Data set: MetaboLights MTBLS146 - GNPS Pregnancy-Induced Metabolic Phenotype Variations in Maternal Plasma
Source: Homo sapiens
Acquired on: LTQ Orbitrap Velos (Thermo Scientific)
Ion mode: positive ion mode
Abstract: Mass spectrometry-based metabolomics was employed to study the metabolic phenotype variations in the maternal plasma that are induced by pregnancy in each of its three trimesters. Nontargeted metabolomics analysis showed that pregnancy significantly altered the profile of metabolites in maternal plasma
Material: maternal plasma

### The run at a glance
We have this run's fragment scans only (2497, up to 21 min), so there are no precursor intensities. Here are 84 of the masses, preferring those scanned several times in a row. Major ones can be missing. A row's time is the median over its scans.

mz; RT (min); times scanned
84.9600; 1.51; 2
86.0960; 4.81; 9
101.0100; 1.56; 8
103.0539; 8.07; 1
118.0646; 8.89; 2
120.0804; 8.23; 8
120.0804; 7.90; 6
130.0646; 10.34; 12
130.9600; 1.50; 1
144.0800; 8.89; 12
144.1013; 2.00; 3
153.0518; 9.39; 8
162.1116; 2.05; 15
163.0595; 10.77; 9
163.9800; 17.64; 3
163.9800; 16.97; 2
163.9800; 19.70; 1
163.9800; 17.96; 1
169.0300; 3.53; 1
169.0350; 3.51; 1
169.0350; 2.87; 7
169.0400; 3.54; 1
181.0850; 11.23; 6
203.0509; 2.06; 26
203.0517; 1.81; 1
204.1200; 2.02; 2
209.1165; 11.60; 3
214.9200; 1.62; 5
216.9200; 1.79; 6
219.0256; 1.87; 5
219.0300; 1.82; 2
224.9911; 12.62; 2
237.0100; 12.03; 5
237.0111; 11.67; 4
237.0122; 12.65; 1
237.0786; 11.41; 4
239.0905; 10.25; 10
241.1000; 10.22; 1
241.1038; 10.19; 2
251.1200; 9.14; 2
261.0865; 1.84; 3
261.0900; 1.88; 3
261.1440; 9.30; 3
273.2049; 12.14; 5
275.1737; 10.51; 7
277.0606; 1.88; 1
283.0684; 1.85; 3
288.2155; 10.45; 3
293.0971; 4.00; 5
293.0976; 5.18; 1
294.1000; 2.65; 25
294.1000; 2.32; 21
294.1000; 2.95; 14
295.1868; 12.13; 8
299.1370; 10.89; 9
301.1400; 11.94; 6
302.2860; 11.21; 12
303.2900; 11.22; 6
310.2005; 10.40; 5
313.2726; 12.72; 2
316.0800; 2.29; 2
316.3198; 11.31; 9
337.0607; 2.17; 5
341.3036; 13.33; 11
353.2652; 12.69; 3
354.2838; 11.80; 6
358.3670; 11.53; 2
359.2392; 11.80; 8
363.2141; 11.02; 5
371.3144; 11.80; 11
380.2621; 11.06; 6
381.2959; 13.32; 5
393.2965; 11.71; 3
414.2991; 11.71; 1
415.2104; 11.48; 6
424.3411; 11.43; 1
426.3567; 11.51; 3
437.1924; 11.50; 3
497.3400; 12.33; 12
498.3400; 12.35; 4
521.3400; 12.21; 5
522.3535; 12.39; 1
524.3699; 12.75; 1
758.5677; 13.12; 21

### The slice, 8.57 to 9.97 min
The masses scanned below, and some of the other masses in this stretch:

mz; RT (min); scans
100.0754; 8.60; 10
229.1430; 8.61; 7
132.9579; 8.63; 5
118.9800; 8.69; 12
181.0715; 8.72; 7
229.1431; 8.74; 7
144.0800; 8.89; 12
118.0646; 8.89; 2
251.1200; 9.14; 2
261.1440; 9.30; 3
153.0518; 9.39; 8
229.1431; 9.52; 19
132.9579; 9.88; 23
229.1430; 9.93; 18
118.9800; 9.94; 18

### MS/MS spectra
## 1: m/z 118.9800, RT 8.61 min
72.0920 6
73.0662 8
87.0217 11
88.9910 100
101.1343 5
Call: Reads as inorganic or metal-containing ion. This scan alone may not settle the call. Estimated probability 0.78.

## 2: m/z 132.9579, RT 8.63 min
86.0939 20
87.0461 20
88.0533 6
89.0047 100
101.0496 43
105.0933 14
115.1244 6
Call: Reads as inorganic or metal-containing ion. This scan alone may not settle the call. Estimated probability 0.58.

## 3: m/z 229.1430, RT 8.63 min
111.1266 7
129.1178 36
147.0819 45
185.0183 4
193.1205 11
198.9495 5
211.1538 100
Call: Ion formula C12H21O4+; adduct and structure open. This scan alone may not settle the call. Some main peaks are unassigned, so the spectrum may be mixed.

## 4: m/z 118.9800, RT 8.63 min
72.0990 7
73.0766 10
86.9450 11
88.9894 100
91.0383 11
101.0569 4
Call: Reads as inorganic or metal-containing ion. This scan alone may not settle the call. Estimated probability 0.78.

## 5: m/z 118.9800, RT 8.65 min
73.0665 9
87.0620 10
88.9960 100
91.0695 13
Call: Reads as inorganic or metal-containing ion. This scan alone may not settle the call. Estimated probability 0.78.

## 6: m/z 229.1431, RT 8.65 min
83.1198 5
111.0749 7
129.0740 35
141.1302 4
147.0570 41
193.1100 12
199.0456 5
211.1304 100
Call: Best ion formula, uncertain: C12H21O4+. This scan alone may not settle the call.

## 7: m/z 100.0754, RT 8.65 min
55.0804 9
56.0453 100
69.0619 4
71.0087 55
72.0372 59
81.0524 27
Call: Ion formula C5H10NO+; adduct and structure open. This scan alone may not settle the call. Some main peaks are unassigned, so the spectrum may be mixed.

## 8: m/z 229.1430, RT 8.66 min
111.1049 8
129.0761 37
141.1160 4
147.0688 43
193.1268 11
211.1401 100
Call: Ion formula C12H21O4+; adduct and structure open. This scan alone may not settle the call. Some main peaks are unassigned, so the spectrum may be mixed.

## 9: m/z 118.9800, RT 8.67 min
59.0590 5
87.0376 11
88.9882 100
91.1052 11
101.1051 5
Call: Reads as inorganic or metal-containing ion. This scan alone may not settle the call. Estimated probability 0.78.

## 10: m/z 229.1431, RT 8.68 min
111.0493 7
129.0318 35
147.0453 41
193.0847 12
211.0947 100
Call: Best ion formula, uncertain: C12H21O4+. This scan alone may not settle the call. Some main peaks are unassigned, so the spectrum may be mixed.

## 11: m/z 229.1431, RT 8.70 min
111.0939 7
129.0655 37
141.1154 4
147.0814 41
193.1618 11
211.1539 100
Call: Best ion formula, uncertain: C12H21O4+. This scan alone may not settle the call. Some main peaks are unassigned, so the spectrum may be mixed.

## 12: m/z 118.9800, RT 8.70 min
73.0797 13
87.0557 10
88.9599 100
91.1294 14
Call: Reads as inorganic or metal-containing ion. This scan alone may not settle the call. Estimated probability 0.78.

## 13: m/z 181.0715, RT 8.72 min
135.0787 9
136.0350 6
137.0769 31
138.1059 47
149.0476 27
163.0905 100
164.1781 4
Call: Ion formula C7H9N4O2+; adduct and structure open. This scan alone may not settle the call. Some main peaks are unassigned, so the spectrum may be mixed.

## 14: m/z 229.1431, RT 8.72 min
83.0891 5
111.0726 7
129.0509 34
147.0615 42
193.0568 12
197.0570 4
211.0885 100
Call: Ion formula C12H21O4+; adduct and structure open. This scan alone may not settle the call. Some main peaks are unassigned, so the spectrum may be mixed.

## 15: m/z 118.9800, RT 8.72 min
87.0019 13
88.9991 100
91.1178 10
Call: Reads as inorganic or metal-containing ion. This scan alone may not settle the call. Estimated probability 0.78.

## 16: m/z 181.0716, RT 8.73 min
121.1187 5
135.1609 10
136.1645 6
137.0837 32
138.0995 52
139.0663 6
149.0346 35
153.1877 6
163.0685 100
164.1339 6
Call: Best ion formula, uncertain: C7H9N4O2+. This scan alone may not settle the call. Some main peaks are unassigned, so the spectrum may be mixed.

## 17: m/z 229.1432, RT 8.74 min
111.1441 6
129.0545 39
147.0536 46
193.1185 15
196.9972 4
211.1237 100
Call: Ion formula C12H21O4+; adduct and structure open. This scan alone may not settle the call. Some main peaks are unassigned, so the spectrum may be mixed.

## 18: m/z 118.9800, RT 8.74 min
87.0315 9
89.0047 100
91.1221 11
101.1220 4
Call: Reads as inorganic or metal-containing ion. This scan alone may not settle the call. Estimated probability 0.78.

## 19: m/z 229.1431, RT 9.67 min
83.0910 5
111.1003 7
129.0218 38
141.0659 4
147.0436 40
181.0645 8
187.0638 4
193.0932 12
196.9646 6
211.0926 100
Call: Best ion formula, uncertain: C12H21O4+. This scan alone may not settle the call. Some main peaks are unassigned, so the spectrum may be mixed.

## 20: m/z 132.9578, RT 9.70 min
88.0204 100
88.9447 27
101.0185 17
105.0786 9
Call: Reads as inorganic or metal-containing ion. This scan alone may not settle the call. Estimated probability 0.68.

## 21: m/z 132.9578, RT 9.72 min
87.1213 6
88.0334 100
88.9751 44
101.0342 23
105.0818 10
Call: Reads as inorganic or metal-containing ion. This scan alone may not settle the call. Estimated probability 0.70.

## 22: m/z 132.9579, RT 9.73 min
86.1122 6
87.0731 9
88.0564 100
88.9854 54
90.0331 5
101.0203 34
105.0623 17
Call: Reads as inorganic or metal-containing ion. This scan alone may not settle the call. Estimated probability 0.72.

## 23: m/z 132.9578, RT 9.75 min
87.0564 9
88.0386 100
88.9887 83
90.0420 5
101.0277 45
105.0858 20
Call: Reads as inorganic or metal-containing ion. This scan alone may not settle the call. Estimated probability 0.74.

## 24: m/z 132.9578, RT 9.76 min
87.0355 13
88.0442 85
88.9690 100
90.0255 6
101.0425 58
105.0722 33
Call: Reads as inorganic or metal-containing ion. This scan alone may not settle the call. Estimated probability 0.67.

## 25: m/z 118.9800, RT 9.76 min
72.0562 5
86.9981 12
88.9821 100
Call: Reads as inorganic or metal-containing ion. This scan alone may not settle the call. Estimated probability 0.78.

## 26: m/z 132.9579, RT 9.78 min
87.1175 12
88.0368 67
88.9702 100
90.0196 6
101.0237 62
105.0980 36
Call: Reads as inorganic or metal-containing ion. This scan alone may not settle the call. Estimated probability 0.67.

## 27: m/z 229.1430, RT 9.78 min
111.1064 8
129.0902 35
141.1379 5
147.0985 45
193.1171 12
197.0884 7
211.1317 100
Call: Best ion formula, uncertain: C12H21O4+. This scan alone may not settle the call. Estimated probability 0.72.
Peaks: m/z 129.0902 C7H13O2+ | m/z 211.1317 C12H19O3+ (H2O lost)

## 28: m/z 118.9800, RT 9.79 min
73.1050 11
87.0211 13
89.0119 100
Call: Reads as inorganic or metal-containing ion. This scan alone may not settle the call. Estimated probability 0.78.

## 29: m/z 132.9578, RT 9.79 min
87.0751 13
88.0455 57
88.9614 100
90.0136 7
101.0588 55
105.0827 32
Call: Reads as inorganic or metal-containing ion. This scan alone may not settle the call. Estimated probability 0.73.

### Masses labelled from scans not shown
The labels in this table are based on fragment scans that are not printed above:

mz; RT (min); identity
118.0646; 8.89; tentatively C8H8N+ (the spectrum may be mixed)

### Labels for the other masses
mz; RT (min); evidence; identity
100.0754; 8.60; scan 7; probably C5H10NO+ (the spectrum may be mixed)
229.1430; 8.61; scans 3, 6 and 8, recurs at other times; probably C12H21O4+ (the spectrum may be mixed) (perhaps background, or a peak's tail)
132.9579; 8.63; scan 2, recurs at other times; probably an inorganic or metal-containing ion (perhaps background, or a peak's tail)
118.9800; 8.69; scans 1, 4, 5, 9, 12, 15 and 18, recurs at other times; probably an inorganic or metal-containing ion (perhaps background, or a peak's tail)
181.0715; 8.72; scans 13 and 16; probably C7H9N4O2+ (the spectrum may be mixed)
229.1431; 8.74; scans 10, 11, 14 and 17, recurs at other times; tentatively C12H21O4+ (the spectrum may be mixed) (perhaps background, or a peak's tail)
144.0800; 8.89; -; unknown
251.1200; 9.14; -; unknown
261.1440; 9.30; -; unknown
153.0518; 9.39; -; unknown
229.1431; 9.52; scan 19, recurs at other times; tentatively C12H21O4+ (the spectrum may be mixed) (perhaps background, or a peak's tail)
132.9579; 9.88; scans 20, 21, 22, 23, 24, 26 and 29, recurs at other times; probably an inorganic or metal-containing ion (perhaps background, or a peak's tail)
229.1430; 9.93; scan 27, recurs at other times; tentatively C12H21O4+ (perhaps background, or a peak's tail)
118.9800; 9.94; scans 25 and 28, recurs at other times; probably an inorganic or metal-containing ion (perhaps background, or a peak's tail)